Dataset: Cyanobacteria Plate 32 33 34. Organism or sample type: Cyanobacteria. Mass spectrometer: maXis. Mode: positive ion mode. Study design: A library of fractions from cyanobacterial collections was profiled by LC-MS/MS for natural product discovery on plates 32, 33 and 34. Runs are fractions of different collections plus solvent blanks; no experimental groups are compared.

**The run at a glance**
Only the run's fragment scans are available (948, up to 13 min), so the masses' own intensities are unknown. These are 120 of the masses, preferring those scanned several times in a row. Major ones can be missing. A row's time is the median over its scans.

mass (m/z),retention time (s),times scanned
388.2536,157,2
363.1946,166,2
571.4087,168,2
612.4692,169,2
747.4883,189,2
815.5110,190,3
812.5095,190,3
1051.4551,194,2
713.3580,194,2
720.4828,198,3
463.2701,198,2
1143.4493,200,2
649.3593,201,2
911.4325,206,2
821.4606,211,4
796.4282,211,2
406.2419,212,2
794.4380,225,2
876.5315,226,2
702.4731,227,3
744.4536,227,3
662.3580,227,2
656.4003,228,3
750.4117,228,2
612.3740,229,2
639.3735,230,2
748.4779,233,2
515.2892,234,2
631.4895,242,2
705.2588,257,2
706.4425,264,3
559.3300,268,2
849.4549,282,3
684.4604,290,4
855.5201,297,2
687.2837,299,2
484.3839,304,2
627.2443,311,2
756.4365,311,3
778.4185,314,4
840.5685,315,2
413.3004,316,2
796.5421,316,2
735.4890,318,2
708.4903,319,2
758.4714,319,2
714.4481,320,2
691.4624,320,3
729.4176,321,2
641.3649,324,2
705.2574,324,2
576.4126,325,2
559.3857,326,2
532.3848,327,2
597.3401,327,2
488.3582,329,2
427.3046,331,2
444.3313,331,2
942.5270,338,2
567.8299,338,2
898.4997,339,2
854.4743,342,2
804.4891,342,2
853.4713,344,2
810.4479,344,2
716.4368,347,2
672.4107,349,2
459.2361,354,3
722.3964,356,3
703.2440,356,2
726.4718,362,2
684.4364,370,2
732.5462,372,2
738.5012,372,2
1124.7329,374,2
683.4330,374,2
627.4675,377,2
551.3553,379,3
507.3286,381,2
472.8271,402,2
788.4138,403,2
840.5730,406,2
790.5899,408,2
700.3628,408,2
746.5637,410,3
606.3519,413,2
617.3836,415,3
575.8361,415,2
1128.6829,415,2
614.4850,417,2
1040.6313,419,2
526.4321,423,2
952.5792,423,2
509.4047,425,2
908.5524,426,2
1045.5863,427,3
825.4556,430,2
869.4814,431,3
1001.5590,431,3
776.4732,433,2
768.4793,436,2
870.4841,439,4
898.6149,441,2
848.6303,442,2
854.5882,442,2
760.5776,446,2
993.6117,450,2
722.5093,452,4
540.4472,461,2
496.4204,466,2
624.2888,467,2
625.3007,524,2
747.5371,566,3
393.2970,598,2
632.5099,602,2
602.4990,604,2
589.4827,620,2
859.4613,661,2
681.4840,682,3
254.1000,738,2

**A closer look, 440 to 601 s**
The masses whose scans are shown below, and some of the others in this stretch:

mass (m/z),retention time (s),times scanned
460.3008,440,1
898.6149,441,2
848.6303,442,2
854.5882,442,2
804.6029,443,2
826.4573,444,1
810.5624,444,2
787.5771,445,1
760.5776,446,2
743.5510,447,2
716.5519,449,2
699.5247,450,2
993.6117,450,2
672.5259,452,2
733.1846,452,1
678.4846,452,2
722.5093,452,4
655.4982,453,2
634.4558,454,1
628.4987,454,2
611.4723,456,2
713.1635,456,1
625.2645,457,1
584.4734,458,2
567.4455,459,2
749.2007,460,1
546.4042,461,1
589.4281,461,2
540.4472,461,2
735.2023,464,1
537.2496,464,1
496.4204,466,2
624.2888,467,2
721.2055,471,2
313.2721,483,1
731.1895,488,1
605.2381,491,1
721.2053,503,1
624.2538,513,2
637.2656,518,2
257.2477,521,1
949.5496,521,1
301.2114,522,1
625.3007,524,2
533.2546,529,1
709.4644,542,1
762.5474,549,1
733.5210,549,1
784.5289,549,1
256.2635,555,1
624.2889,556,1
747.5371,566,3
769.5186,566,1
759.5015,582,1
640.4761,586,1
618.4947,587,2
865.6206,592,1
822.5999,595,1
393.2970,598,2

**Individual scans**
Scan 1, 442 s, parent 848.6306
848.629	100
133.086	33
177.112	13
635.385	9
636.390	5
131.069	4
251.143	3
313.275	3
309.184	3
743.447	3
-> Tentative composition C42H90NO15+.
Fragment ions: 133.086 = C6H13O3+; 177.112 = C8H17O4+; 251.143 = C18H19O+; 309.184 = C21H25O2+; 313.275 = C19H37O3+; 635.385 = C28H59O15+; 848.629 = precursor
Structure candidates for C42H86O15 [M+NH4]+, most likely first: CCCCCCCCCCCCCCOCCOCCOCCOCCOCCOCCOCCOCCOCCOCCOCCOCCOCCOCCO, p=0.20; not listed, p=0.80

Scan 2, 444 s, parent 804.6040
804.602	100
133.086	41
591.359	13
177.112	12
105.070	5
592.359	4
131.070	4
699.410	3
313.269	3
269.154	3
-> C40H86NO14+; most likely C40H82O14 as [M+NH4]+. No structure assigned.
Fragment ions: 105.070 = C8H9+; 131.070 = C6H11O3+; 133.086 = C6H13O3+; 177.112 = C8H17O4+; 269.154 = C18H21O2+; 591.359 = C26H55O14+; 804.602 = precursor
Structure candidates for C40H82O14 [M+NH4]+, most likely first: CCCCCCCCCCCCCCOCCOCCOCCOCCOCCOCCOCCOCCOCCOCCOCCOCCOCCO, p=0.46; not listed, p=0.54

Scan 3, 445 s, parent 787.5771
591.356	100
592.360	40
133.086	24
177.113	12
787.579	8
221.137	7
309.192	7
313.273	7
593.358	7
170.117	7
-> Appears at about the same time as scan 2, and the two masses fit one molecule, C40H82O14, as [M+NH4]+ there and [M+H]+ here. The ion is then C40H83O14+.
Fragment ions: 133.086 = C6H13O3+; 177.113 = C8H17O4+; 221.137 = C10H21O5+; 309.192 = C14H29O7+; 313.273 = C19H37O3+; 591.356 = C26H55O14+; 787.579 = precursor

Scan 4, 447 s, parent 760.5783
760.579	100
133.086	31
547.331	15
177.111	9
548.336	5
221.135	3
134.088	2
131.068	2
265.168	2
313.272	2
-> C38H82NO13+; most likely C38H78O13 as [M+NH4]+. No structure assigned. Likely class: Organooxygen compounds.
Fragment ions: 133.086 = C6H13O3+; 177.111 = C8H17O4+; 313.272 = C19H37O3+; 547.331 = C24H51O13+; 760.579 = precursor
Structure candidates for C38H78O13 [M+NH4]+, most likely first: CCCCCCCCCCCCCCOCCOCCOCCOCCOCCOCCOCCOCCOCCOCCOCCOCCO, p=0.10; not listed, p=0.90

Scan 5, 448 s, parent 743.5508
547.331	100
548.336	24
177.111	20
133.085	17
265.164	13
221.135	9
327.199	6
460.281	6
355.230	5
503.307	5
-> Elutes with scan 4, and together they fit one molecule, C38H78O13, as [M+NH4]+ there and [M+H]+ here. So this ion is probably C38H79O13+.
Fragment ions: 177.111 = C8H17O4+; 265.164 = C12H25O6+; 503.307 = C22H47O12+; 547.331 = C24H51O13+

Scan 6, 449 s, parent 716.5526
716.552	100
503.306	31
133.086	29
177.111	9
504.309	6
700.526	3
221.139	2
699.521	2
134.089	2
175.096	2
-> Tentative composition C36H78NO12+.
Fragment ions: 133.086 = C6H13O3+; 175.096 = C8H15O4+; 177.111 = C8H17O4+; 221.139 = C10H21O5+; 503.306 = C22H47O12+; 699.521 = C36H75O12+; 716.552 = precursor
Structure candidates for C36H74O12 [M+NH4]+, most likely first: CCCCCCCCCCCCCCOCCOCCOCCOCCOCCOCCOCCOCCOCCOCCOCCO, p=0.24; not listed, p=0.76

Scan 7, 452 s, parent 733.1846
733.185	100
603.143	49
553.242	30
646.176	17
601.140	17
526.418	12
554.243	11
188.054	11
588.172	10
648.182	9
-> Neutral losses: C5H8O4 to 601.140.

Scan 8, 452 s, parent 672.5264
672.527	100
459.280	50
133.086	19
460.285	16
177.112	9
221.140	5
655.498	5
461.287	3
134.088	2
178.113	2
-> Tentative composition C34H74NO11+.
Fragment ions: 133.086 = C6H13O3+; 177.112 = C8H17O4+; 221.140 = C10H21O5+; 459.280 = C20H43O11+; 655.498 = C34H71O11+; 672.527 = precursor

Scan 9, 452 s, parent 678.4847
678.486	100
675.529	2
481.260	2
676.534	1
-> Tentative composition C37H70NNaO6P+. A better scan would help confirm this.

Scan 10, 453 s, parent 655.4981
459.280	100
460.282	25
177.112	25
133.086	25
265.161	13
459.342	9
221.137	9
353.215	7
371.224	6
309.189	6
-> C34H71O11+; most likely C34H70O11 as [M+H]+. No structure assigned. Likely class: Organooxygen compounds.
Fragment ions: 133.086 = C6H13O3+; 177.112 = C8H17O4+; 221.137 = C10H21O5+; 309.189 = C14H29O7+; 353.215 = C16H33O8+; 459.280 = C20H43O11+
Structure candidates for C34H70O11 [M+H]+, most likely first: CCCCCCCCCCCCCCOCCOCCOCCOCCOCCOCCOCCOCCOCCOCCO, p=0.15; CCCCCCCCCCCCC(C)OCCOCCOCCOCCOCCOCCOCCOCCOCCOCCO (in silico), p=0.05; not listed, p=0.80

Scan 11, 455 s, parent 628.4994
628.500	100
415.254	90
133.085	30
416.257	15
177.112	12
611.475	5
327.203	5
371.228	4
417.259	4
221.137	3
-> C32H70NO10+; most likely C32H66O10 as [M+NH4]+. No structure assigned.
Fragment ions: 133.085 = C6H13O3+; 177.112 = C8H17O4+; 327.203 = C14H31O8+; 371.228 = C16H35O9+; 415.254 = C18H39O10+; 611.475 = C32H67O10+; 628.500 = precursor
Structure candidates for C32H66O10 [M+NH4]+, most likely first: CCCCCCCCCCCCCCOCCOCCOCCOCCOCCOCCOCCOCCOCCO, p=0.39; CCCCCCCCCCCCC(C)OCCOCCOCCOCCOCCOCCOCCOCCOCCO (in silico), p=0.04; not listed, p=0.57

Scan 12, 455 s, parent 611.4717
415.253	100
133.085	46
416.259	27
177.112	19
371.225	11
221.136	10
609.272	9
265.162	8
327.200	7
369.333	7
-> Comes out with scan 11, and together they fit one molecule, C32H66O10, as [M+NH4]+ there and [M+H]+ here. So this ion is probably C32H67O10+.
Fragment ions: 133.085 = C6H13O3+; 177.112 = C8H17O4+; 327.200 = C14H31O8+; 415.253 = C18H39O10+

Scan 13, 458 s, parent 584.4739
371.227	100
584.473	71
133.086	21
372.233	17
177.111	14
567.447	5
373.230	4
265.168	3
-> C30H66NO9+; most likely C30H62O9 as [M+NH4]+. No structure assigned.
Fragment ions: 133.086 = C6H13O3+; 177.111 = C8H17O4+; 371.227 = C16H35O9+; 567.447 = C30H63O9+; 584.473 = precursor
Structure candidates for C30H62O9 [M+NH4]+, most likely first: CCCCCCCCCCCCCCOCCOCCOCCOCCOCCOCCOCCOCCO, p=0.43; CCCCCCCCCCCCC(C)OCCOCCOCCOCCOCCOCCOCCOCCO (in silico), p=0.05; not listed, p=0.52

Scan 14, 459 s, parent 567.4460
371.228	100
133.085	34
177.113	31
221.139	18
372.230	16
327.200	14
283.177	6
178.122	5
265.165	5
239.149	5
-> Comes out with scan 13, and the two masses fit one molecule, C30H62O9, as [M+NH4]+ there and [M+H]+ here. So this ion is probably C30H63O9+.
Fragment ions: 133.085 = C6H13O3+; 177.113 = C8H17O4+; 221.139 = C10H21O5+; 239.149 = C10H23O6+; 265.165 = C12H25O6+; 283.177 = C12H27O7+; 327.200 = C14H31O8+; 371.228 = C16H35O9+
Structure candidates for C30H62O9 [M+H]+, most likely first: CCCCCCCCCCCCCCOCCOCCOCCOCCOCCOCCOCCOCCO, p=0.40; not listed, p=0.60

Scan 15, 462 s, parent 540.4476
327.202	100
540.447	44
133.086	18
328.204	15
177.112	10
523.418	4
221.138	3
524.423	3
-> C28H62NO8+; most likely C28H58O8 as [M+NH4]+. No structure assigned.
Fragment ions: 327.202 = C14H31O8+; 523.418 = C28H59O8+; 540.447 = precursor
Structure candidates for C28H58O8 [M+NH4]+, most likely first: CCCCCCCCCCCCCCOCCOCCOCCOCCOCCOCCOCCO, p=0.10; CCCCCCCCCCCCC(C)OCCOCCOCCOCCOCCOCCOCCO (in silico), p=0.04; not listed, p=0.86

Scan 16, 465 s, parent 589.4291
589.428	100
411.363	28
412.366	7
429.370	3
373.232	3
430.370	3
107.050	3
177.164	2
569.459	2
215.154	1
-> Appears at about the same time as scan 13, and together they fit one molecule, C30H62O9, as [M+NH4]+ there and [M+Na]+ here. The ion is then C30H62NaO9+.

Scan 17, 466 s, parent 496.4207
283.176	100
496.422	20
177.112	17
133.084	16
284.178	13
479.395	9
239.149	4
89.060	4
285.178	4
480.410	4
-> C26H58NO7+; most likely C26H54O7 as [M+NH4]+. No structure assigned.
Fragment ions: 283.176 = C12H27O7+; 479.395 = C26H55O7+; 496.422 = precursor
Structure candidates for C26H54O7 [M+NH4]+, most likely first: 3,6,9,12,15,18-Hexaoxadotriacontan-1-ol, CCCCCCCCCCCCCCOCCOCCOCCOCCOCCOCCO, p=0.28; CCCCCCCCCCCCC(C)OCCOCCOCCOCCOCCOCCO (in silico), p=0.05; not listed, p=0.67

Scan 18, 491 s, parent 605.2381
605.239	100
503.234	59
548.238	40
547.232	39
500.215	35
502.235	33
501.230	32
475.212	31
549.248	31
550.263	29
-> C35H33N4O6+; most likely C35H32N4O6 as [M+H]+. No structure assigned. Likely class: Tetrapyrroles and derivatives. A better scan would help confirm this.
Fragment ions: 500.215 = C29H30N3O5+; 503.234 = C33H31N2O3+; 547.232 = C33H31N4O4+; 548.238 = C33H32N4O4+•; 549.248 = C33H33N4O4+; 605.239 = precursor

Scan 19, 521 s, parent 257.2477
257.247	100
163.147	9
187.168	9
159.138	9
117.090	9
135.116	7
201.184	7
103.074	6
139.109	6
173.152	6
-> Tentative composition C16H33O2+.

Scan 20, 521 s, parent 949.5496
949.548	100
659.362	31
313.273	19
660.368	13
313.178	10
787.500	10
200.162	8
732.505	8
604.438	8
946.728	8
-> Neutral losses: C6H10O5 to 787.500.

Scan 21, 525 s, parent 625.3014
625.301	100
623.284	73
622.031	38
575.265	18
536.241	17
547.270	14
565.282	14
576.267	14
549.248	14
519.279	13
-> Neutral losses: C2H4O2 to 565.282.

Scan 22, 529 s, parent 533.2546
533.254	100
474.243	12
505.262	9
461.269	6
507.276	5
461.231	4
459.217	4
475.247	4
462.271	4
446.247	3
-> Tentative composition C33H33N4O3+. A better scan would help confirm this.
Fragment ions: 446.247 = C32H32NO+; 459.217 = C30H27N4O+; 461.231 = C30H29N4O+; 461.269 = C31H33N4+; 505.262 = C32H33N4O2+; 533.254 = precursor

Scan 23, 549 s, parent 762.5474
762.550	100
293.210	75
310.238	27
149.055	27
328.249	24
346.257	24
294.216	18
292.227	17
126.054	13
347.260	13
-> Unknown.

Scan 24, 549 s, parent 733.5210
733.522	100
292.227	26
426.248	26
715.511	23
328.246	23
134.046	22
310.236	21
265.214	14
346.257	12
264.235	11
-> Neutral losses: H2O to 715.511.

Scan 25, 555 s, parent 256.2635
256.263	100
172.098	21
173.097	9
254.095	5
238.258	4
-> Tentative composition C16H34NO+.

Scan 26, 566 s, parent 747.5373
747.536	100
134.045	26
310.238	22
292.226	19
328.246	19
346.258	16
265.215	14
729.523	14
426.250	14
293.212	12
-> Neutral losses: H2O to 729.523.

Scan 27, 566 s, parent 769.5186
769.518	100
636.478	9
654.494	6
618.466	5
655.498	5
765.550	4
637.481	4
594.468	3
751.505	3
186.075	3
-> Neutral losses: H2O to 751.505.

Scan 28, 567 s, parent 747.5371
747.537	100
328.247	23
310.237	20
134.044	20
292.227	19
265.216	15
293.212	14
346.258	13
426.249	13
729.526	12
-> Neutral losses: H2O to 729.526.

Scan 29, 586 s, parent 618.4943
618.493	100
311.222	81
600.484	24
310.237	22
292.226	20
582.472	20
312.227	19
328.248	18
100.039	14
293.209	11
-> C34H68NO8+; most likely C34H67NO8 as [M+H]+. No structure assigned.
Fragment ions: 100.039 = C4H6NO2+; 292.226 = C18H30NO2+; 293.209 = C18H29O3+; 310.237 = C18H32NO3+; 311.222 = C18H31O4+; 328.248 = C18H34NO4+; 582.472 = C34H64NO6+; 600.484 = C34H66NO7+; 618.493 = precursor

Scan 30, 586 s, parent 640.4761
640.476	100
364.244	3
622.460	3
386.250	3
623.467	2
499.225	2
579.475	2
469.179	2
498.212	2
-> Elutes with scan 29, and together they fit one molecule, C34H67NO8, as [M+H]+ there and [M+Na]+ here. That would make the ion C34H67NNaO8+.

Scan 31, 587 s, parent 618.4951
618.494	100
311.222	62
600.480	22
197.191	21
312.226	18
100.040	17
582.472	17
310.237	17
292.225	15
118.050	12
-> C34H68NO8+; most likely C34H67NO8 as [M+H]+. No structure assigned.
Fragment ions: 100.040 = C4H6NO2+; 118.050 = C4H8NO3+; 197.191 = C13H25O+; 292.225 = C18H30NO2+; 310.237 = C18H32NO3+; 311.222 = C18H31O4+; 582.472 = C34H64NO6+; 600.480 = C34H66NO7+; 618.494 = precursor

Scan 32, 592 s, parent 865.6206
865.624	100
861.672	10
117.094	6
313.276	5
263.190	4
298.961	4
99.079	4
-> Tentative composition C44H90NaO14+. Another ion of the same compound would help confirm this.

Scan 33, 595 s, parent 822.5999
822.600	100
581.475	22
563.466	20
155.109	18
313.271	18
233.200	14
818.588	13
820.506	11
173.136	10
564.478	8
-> Tentative composition C47H85NO8P+.

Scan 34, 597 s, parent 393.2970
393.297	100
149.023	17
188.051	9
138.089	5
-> Tentative composition C22H42NaO4+. A better scan would help confirm this.

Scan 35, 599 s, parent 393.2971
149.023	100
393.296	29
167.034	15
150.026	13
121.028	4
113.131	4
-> C22H42NaO4+; most likely C22H42O4 as [M+Na]+. No structure assigned.

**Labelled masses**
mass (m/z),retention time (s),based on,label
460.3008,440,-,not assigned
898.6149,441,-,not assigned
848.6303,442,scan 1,"tentatively C42H90NO15+, in a PEG-type series, so probably a contaminant"
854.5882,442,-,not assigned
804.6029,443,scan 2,"probably C40H82O14 [M+NH4]+, in a PEG-type series, so probably a contaminant"
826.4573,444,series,"probably an ethoxylated polymer, one of a series with steps of C2H4O"
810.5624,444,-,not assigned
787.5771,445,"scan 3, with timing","probably [M+H]+ of the molecule that gives 804.6029 (C40H82O14), in a PEG-type series, so probably a contaminant"
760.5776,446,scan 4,"probably C38H78O13 [M+NH4]+, in a PEG-type series, so probably a contaminant"
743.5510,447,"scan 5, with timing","probably [M+H]+ of the molecule that gives 760.5776 (C38H78O13), in a PEG-type series, so probably a contaminant"
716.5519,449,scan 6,"tentatively C36H78NO12+, in a PEG-type series, so probably a contaminant"
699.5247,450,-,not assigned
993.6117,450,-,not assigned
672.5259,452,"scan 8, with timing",probably [M+NH4]+ of the molecule that gives 655.4982 (C34H70O11)
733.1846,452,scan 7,not assigned
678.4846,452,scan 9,tentatively C37H70NNaO6P+
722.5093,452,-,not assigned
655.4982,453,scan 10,probably C34H70O11 [M+H]+
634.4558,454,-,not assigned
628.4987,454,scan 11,"probably C32H66O10 [M+NH4]+, in a PEG-type series, so probably a contaminant"
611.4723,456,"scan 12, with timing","probably [M+H]+ of the molecule that gives 628.4987 (C32H66O10), in a PEG-type series, so probably a contaminant"
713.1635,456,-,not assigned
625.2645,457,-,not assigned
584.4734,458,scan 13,"probably C30H62O9 [M+NH4]+, in a PEG-type series, so probably a contaminant"
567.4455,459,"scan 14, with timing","probably [M+H]+ of the molecule that gives 584.4734 (C30H62O9), in a PEG-type series, so probably a contaminant"
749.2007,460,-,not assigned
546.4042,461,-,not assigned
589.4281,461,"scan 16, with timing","probably [M+Na]+ of the molecule that gives 584.4734 (C30H62O9), in a PEG-type series, so probably a contaminant"
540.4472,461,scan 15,"probably C28H58O8 [M+NH4]+, in a PEG-type series, so probably a contaminant"
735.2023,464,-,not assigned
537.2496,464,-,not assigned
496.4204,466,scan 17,"probably C26H54O7 [M+NH4]+, in a PEG-type series, so probably a contaminant"
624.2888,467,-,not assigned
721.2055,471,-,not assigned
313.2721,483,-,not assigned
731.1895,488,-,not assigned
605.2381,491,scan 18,probably C35H32N4O6 [M+H]+
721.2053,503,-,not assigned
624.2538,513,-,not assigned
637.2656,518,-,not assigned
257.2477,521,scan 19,tentatively C16H33O2+
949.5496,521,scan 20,not assigned
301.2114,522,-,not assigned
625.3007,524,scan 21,not assigned
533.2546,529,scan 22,tentatively C33H33N4O3+
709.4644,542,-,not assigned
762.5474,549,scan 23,not assigned
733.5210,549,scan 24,not assigned
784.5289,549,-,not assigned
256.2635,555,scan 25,tentatively C16H34NO+
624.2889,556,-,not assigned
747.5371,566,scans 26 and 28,not assigned
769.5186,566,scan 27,not assigned
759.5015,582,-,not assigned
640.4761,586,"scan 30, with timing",probably [M+Na]+ of the molecule that gives 618.4947 (C34H67NO8)
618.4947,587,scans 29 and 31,probably C34H67NO8 [M+H]+
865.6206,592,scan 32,tentatively C44H90NaO14+
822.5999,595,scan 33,tentatively C47H85NO8P+
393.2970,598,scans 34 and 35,probably C22H42O4 [M+Na]+

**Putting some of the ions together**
- At 443 s, 2 masses probably come from one molecule, C40H82O14, in a PEG-type series, so probably a contaminant: 804.6029 [M+NH4]+ and 787.5771 [M+H]+.
- At 446 s, 2 masses probably come from one molecule, C38H78O13, in a PEG-type series, so probably a contaminant: 760.5776 [M+NH4]+ and 743.5510 [M+H]+.
- At 453 s, 2 masses probably come from one molecule, C34H70O11: 655.4982 [M+H]+ and 672.5259 [M+NH4]+.
- At 454 s, 2 masses probably come from one molecule, C32H66O10, in a PEG-type series, so probably a contaminant: 628.4987 [M+NH4]+ and 611.4723 [M+H]+.
- At 458 s, 3 masses probably come from one molecule, C30H62O9, in a PEG-type series, so probably a contaminant: 584.4734 [M+NH4]+, 567.4455 [M+H]+ and 589.4281 [M+Na]+.
- At 587 s, 2 masses probably come from one molecule, C34H67NO8: 618.4947 [M+H]+ and 640.4761 [M+Na]+.